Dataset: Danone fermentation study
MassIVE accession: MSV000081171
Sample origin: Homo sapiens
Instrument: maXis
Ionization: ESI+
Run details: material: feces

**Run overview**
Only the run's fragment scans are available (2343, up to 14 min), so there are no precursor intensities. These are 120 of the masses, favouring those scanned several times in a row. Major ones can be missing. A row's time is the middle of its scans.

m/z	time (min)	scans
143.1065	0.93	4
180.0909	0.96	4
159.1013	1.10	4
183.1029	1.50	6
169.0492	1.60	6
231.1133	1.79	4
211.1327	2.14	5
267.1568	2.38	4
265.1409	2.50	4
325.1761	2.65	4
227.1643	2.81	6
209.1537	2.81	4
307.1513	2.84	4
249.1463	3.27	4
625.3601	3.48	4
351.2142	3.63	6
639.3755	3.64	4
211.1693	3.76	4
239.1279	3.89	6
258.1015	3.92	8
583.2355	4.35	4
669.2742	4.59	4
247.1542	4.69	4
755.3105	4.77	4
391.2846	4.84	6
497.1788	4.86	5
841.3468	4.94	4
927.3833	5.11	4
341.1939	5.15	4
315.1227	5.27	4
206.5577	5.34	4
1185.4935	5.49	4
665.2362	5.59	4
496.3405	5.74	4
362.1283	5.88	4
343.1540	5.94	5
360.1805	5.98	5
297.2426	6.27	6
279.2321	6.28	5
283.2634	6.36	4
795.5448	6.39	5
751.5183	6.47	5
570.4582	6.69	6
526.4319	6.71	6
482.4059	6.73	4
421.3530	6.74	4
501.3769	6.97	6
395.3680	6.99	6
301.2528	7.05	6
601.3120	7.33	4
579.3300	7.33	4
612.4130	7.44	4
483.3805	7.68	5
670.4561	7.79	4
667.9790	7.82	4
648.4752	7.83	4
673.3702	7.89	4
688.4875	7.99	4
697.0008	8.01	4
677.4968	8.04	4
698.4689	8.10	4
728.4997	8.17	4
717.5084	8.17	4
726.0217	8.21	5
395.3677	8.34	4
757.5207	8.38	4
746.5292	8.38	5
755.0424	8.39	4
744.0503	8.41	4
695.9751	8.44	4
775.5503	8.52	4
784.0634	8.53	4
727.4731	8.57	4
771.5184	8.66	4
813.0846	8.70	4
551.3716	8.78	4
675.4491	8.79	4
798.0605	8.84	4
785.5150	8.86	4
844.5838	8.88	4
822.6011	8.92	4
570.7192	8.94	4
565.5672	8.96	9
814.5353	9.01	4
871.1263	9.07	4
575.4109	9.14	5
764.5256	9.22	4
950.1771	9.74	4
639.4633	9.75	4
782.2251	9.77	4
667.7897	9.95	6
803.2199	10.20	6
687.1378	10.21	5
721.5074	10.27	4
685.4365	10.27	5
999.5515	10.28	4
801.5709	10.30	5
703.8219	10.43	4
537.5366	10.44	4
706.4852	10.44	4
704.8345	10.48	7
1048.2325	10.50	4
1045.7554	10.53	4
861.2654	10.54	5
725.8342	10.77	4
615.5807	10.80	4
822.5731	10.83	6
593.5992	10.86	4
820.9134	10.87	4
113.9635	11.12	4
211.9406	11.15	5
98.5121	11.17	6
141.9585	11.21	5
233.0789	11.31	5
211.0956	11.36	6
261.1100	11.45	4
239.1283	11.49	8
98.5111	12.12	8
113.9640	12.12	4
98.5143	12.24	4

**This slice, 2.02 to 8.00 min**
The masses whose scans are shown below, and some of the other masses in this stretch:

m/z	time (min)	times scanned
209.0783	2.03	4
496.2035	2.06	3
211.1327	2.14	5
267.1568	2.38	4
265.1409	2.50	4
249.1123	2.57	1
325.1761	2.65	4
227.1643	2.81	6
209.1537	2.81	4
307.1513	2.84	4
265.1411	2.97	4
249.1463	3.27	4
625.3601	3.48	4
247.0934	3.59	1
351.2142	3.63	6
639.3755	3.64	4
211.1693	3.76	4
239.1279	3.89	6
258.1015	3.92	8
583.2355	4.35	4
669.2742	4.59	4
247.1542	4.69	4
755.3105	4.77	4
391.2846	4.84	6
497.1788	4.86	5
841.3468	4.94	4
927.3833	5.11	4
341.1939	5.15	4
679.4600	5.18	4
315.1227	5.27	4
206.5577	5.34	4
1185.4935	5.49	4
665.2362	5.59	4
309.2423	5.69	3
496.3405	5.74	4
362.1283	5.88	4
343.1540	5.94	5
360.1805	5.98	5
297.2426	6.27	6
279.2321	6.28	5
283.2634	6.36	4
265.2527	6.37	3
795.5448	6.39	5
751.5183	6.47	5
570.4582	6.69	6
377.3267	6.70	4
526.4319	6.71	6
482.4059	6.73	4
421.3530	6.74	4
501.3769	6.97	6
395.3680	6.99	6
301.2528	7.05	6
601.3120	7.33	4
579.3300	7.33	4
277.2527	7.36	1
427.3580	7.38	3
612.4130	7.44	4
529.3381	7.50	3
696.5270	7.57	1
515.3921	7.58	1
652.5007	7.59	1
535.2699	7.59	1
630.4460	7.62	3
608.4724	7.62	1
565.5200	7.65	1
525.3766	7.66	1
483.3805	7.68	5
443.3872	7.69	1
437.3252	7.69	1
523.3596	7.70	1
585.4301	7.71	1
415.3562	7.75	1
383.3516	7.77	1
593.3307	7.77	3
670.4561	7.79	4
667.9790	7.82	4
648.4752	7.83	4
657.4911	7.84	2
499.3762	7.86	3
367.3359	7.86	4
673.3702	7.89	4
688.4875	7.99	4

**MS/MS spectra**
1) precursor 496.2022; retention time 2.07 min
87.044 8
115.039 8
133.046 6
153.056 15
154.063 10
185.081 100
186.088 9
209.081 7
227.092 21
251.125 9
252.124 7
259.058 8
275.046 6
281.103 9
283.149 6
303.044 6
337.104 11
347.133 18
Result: Ion formula C20H34NO13+; adduct and structure open.
Peak formulas, by exact mass: 87.044: C4H7O2+; 115.039: C5H7O3+; 185.081: C9H13O4+; 209.081: C11H13O4+; 227.092: C14H13NO2+•; 252.124: C13H18NO4+; 347.133: C15H23O9+

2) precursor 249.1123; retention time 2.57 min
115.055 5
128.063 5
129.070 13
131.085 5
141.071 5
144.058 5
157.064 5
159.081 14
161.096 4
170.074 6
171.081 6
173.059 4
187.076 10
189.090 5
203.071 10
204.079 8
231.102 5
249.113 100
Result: Ion formula C14H17O4+; adduct and structure open. May be an in-source fragment.
Peak formulas, by exact mass: 115.055: C9H7+; 128.063: C10H8+•; 129.070: C10H9+; 131.085: C10H11+; 157.064: C11H9O+ (C3H8O3 lost); 159.081: C11H11O+ (C3H6O3 lost); 161.096: C11H13O+ (C3H4O3 lost); 171.081: C12H11O+ (C2H6O3 lost); 173.059: C11H9O2+ (C3H8O2 lost); 187.076: C12H11O2+ (C2H6O2 lost); 203.071: C12H11O3+ (C2H6O lost); 231.102: C14H15O3+ (H2O lost); 249.113: C14H17O4+ precursor

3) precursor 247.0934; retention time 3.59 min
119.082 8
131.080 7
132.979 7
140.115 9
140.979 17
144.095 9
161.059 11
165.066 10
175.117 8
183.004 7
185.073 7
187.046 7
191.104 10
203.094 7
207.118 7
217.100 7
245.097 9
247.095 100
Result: Tentative composition C12H16NaO4+.

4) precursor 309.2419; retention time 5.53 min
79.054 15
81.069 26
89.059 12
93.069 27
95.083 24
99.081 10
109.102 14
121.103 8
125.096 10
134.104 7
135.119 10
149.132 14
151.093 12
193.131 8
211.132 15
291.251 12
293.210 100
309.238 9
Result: Ion formula C19H33O3+; adduct and structure open.
Peak formulas, by exact mass: 79.054: C6H7+; 81.069: C6H9+; 93.069: C7H9+; 99.081: C6H11O+; 109.102: C8H13+; 125.096: C8H13O+; 149.132: C11H17+; 211.132: C12H19O3+ (C7H14 lost); 293.210: C18H29O3+ (CH4 lost); 309.238: C19H33O3+ precursor

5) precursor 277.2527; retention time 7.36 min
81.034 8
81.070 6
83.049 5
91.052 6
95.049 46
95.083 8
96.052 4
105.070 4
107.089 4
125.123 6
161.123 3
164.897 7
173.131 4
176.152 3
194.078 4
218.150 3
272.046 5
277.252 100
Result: Ion formula C19H33O+; adduct and structure open.
Peak formulas, by exact mass: 81.034: C5H5O+; 81.070: C6H9+; 83.049: C5H7O+; 95.049: C6H7O+; 105.070: C8H9+; 277.252: C19H33O+ precursor

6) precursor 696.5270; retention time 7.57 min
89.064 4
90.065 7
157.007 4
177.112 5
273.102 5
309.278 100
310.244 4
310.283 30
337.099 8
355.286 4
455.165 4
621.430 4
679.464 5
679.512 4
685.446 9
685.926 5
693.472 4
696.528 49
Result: Tentative composition C36H74NO11+.
Peak formulas, by exact mass: 177.112: C8H17O4+; 309.278: C20H37O2+; 696.528: C36H74NO11+ precursor
Ranked candidates for C36H70O11 [M+NH4]+: CCCCCCCCC=CCCCCCCCC(=O)OCCOCCOCCOCCOCCOCCOCCOCCOCCO (0.32); not listed (0.68)

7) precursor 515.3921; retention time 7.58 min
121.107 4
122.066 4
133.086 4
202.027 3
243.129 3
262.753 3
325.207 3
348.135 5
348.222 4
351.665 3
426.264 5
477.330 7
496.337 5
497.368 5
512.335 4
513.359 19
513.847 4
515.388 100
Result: By mass alone: 133.086 C6H13O3+. Possible markers: 133.086 (polyethylene glycol unit).

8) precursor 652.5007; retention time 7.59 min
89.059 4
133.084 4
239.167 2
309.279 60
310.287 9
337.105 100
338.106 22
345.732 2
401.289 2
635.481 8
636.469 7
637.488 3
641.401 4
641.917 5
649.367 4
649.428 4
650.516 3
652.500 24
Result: Ion formula C34H70NO10+; adduct and structure open.

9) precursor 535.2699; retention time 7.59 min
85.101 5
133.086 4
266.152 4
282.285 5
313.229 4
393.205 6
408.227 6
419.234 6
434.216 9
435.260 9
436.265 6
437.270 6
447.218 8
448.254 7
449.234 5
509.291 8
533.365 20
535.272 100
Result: By mass alone: 133.086 C6H13O3+, 85.101 C6H13+. Possible markers: 133.086 (polyethylene glycol unit).

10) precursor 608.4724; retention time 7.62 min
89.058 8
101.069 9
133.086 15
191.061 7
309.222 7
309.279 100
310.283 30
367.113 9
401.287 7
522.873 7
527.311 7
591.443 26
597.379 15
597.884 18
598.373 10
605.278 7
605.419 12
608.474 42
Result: Ion C32H66NO9+, likely [M+NH4]+ of C32H62O9; structure open. A better scan would help confirm this.
Peak formulas, by exact mass: 309.222: C22H29O+; 309.279: C20H37O2+; 591.443: C32H63O9+ (NH3 lost); 608.474: C32H66NO9+ precursor
Ranked candidates for C32H62O9 [M+NH4]+: CCCCCCCCC=CCCCCCCCC(=O)OCCOCCOCCOCCOCCOCCOCCO (in silico) (0.16); not listed (0.84)

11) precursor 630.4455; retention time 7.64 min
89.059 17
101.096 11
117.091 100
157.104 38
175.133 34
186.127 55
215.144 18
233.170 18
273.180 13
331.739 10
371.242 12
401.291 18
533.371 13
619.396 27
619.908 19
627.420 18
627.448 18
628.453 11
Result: By mass alone: 89.059 C4H9O2+. Possible markers: 89.059 (polyethylene glycol unit).

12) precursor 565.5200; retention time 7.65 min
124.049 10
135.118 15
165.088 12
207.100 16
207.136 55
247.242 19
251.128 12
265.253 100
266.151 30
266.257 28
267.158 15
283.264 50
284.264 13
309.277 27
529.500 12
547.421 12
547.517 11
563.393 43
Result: Ion formula C36H69O4+; adduct and structure open.

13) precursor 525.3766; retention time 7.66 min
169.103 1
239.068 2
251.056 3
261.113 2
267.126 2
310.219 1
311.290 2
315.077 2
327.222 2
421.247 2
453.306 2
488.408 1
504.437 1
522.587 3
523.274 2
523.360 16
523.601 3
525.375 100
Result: Ion formula C28H54NaO7+; adduct and structure open. A better scan would help confirm this.

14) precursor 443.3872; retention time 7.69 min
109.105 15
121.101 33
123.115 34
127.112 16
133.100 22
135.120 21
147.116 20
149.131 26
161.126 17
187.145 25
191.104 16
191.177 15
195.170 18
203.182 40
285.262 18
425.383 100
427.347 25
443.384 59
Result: By mass alone: 147.116 C11H15+, 127.112 C8H15O+, 121.101 C9H13+.

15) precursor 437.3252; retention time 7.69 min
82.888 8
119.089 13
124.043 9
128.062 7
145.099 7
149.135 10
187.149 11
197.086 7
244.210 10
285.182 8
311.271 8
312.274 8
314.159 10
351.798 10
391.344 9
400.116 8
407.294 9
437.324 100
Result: Tentative composition C26H45O5+. A better scan would help confirm this.

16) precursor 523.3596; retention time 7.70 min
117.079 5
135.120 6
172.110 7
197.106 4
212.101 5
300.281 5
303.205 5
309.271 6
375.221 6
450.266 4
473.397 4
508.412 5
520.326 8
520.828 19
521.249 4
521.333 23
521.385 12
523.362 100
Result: Tentative composition C28H52NaO7+. A better scan would help confirm this.

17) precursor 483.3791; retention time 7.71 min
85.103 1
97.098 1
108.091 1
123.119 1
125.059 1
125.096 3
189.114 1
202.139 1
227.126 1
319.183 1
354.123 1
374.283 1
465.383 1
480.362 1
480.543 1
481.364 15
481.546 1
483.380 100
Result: Tentative composition C30H52NaO3+. A better scan would help confirm this.

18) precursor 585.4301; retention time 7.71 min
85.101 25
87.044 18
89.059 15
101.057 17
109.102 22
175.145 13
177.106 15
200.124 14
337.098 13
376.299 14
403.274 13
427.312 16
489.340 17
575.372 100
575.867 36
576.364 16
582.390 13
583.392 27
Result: Ion formula C40H57O3+; adduct and structure open. A better scan would help confirm this. Much of the strong signal is not assigned to this ion.

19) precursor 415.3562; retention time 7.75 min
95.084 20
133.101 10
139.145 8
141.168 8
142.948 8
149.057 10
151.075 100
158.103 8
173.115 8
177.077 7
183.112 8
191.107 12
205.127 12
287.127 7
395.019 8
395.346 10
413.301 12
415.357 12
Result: Tentative composition C28H47O2+. Likely class: Prenol lipids.
Peak formulas, by exact mass: 95.084: C7H11+; 133.101: C10H13+; 151.075: C9H11O2+; 191.107: C12H15O2+; 415.357: C28H47O2+ precursor
Ranked candidates for C28H46O2 [M+H]+: dehydro-gamma-tocopherol, Cc1c(O)cc2c(c1C)OC(C)(CCCC(C)CCCC(C)CCCC(C)C)C=C2 (0.14); CC(=CCCC1(C)CCc2cc(O)c(C)c(C)c2O1)CCCC(C)CCCC(C)C (0.10); CC(C)=CCCC(C)CCCC(C)CCCC1(C)CCc2cc(O)c(C)c(C)c2O1 (0.08); CC(=CCCC(C)CCCC1(C)CCc2cc(O)c(C)c(C)c2O1)CCCC(C)C (0.05); CC(C)=CCCC(C)CCCC(C)CCCC1(C)CCc2c(C)c(O)cc(C)c2O1 (0.04); not listed (0.59)

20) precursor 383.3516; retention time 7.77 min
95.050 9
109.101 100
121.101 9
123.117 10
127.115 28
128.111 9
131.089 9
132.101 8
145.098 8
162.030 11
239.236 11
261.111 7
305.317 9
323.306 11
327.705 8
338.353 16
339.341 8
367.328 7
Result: Ion C24H47O3+, likely [M+H]+ of C24H46O3; structure open.
Peak formulas, by exact mass: 109.101: C8H13+; 121.101: C9H13+; 123.117: C9H15+; 239.236: C16H31O+

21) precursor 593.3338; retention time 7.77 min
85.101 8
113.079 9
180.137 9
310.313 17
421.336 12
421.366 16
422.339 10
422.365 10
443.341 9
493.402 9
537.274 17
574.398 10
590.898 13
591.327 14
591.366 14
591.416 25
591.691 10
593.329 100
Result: By mass alone: 85.101 C6H13+.

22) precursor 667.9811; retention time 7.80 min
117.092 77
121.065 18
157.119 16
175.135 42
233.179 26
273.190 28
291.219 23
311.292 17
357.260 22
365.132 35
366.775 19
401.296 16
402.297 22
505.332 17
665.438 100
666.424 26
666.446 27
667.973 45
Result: By mass alone: 121.065 C8H9O+, 117.092 C6H13O2+.

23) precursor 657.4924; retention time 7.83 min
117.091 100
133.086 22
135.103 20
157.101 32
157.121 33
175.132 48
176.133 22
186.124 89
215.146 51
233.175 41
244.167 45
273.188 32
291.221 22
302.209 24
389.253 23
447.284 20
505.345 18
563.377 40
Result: By mass alone: 157.101 C12H13+, 133.086 C6H13O3+. Possible markers: 133.086 (polyethylene glycol unit).

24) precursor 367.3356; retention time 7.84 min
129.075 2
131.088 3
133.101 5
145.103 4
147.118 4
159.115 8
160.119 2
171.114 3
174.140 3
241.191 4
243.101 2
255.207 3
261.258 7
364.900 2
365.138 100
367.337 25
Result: Ion formula C27H43+; adduct and structure open. A better scan would help confirm this. Much of the strong signal is not assigned to this ion.

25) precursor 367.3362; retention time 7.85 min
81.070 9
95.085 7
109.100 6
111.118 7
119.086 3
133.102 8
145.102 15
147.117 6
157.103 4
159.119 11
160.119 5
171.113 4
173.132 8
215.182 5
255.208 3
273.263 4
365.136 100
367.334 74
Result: Tentative composition C27H43+.

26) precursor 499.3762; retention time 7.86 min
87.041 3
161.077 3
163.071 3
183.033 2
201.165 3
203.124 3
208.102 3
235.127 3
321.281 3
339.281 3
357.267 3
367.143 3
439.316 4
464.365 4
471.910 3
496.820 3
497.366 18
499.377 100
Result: Tentative composition C32H51O4+. A better scan would help confirm this.

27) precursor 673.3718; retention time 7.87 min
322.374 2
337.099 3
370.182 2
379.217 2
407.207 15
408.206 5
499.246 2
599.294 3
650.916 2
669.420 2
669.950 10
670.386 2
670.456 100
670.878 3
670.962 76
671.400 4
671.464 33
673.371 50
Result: Tentative composition C39H54NaO8+. This ion alone may not settle the call. Much of the strong signal is not assigned to this ion.

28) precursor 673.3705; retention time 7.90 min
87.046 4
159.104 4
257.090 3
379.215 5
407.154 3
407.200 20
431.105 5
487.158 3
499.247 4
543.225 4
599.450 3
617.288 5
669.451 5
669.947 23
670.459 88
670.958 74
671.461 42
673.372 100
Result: Tentative composition C39H54NaO8+. This ion alone may not settle the call. Much of the strong signal is not assigned to this ion.

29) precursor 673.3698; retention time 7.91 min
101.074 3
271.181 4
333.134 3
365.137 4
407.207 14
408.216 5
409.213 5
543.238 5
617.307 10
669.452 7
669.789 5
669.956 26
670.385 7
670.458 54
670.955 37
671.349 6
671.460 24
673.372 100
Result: Tentative composition C39H54NaO8+. This ion alone may not settle the call. Much of the strong signal is not assigned to this ion.

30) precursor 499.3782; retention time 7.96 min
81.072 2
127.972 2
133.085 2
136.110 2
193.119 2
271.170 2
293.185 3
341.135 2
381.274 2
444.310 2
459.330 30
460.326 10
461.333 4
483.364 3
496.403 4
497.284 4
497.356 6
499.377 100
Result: Tentative composition C32H51O4+. A better scan would help confirm this.

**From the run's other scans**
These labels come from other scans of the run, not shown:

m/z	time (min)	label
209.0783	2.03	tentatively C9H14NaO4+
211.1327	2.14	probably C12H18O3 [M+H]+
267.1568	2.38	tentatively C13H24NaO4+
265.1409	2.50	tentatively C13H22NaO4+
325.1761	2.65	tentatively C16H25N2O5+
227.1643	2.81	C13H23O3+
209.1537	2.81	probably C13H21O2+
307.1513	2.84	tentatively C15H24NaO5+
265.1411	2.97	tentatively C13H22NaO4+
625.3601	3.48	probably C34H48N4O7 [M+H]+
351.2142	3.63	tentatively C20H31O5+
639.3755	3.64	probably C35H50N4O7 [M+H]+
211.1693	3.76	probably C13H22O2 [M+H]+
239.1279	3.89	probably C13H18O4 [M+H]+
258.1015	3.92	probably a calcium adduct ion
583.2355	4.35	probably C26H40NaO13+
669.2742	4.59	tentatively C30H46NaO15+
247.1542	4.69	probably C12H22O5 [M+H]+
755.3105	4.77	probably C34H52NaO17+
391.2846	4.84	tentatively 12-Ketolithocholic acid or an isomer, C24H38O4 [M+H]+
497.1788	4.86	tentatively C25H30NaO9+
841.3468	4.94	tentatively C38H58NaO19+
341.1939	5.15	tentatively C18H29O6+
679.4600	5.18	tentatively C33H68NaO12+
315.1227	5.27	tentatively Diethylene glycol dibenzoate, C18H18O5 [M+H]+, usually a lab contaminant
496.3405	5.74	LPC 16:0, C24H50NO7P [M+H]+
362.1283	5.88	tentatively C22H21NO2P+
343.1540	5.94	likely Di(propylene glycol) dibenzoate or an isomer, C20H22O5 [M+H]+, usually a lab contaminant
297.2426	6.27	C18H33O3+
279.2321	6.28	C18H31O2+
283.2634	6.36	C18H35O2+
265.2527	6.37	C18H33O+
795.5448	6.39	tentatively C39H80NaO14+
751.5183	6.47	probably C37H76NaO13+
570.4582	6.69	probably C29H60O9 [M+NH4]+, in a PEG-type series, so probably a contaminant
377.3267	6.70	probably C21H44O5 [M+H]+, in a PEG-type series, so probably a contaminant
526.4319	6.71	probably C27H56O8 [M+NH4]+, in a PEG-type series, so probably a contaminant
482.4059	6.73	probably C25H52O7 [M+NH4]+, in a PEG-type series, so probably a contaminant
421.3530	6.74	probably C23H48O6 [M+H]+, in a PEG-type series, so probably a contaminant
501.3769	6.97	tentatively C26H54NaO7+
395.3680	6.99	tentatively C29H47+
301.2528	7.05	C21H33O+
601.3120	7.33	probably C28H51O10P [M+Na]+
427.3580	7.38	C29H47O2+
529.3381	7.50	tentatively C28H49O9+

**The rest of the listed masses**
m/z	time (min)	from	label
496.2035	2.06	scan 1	C20H34NO13+
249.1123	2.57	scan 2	C14H17O4+
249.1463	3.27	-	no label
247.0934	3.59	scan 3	tentatively C12H16NaO4+
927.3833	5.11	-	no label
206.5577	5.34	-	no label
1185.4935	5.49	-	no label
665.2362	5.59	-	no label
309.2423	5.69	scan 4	C19H33O3+
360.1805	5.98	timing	probably [M+NH4]+ of the molecule that gives 343.1540 (likely Di(propylene glycol) dibenzoate or an isomer), usually a lab contaminant
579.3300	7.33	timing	probably [M+H]+ of the molecule that gives 601.3120 (C28H51O10P)
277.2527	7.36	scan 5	C19H33O+
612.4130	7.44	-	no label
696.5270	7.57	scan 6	tentatively C36H74NO11+
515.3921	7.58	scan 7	no label
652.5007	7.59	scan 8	probably C34H70NO10+
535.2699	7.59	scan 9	no label
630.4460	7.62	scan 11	no label
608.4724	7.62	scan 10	probably C32H62O9 [M+NH4]+
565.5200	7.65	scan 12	probably C36H69O4+
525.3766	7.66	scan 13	probably C28H54NaO7+
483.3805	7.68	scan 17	tentatively C30H52NaO3+
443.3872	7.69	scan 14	no label
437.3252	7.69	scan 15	tentatively C26H45O5+
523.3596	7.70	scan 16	tentatively C28H52NaO7+
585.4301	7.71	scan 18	probably C40H57O3+ (the spectrum may be mixed)
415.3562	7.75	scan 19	tentatively C28H47O2+
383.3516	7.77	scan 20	probably C24H46O3 [M+H]+
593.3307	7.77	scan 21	no label
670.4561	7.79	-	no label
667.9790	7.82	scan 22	no label
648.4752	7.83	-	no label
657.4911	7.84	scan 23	no label
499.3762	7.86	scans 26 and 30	tentatively C32H51O4+
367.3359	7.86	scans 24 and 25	probably C27H43+ (the spectrum may be mixed)
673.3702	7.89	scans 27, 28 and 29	tentatively C39H54NaO8+ (the spectrum may be mixed)
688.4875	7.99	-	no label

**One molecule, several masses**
- At 5.94 min, 2 masses probably come from one molecule, likely Di(propylene glycol) dibenzoate or an isomer (C20H22O5), usually a lab contaminant: 343.1540 [M+H]+ and 360.1805 [M+NH4]+.
- At 7.33 min, 2 masses probably come from one molecule, C28H51O10P: 601.3120 [M+Na]+ and 579.3300 [M+H]+.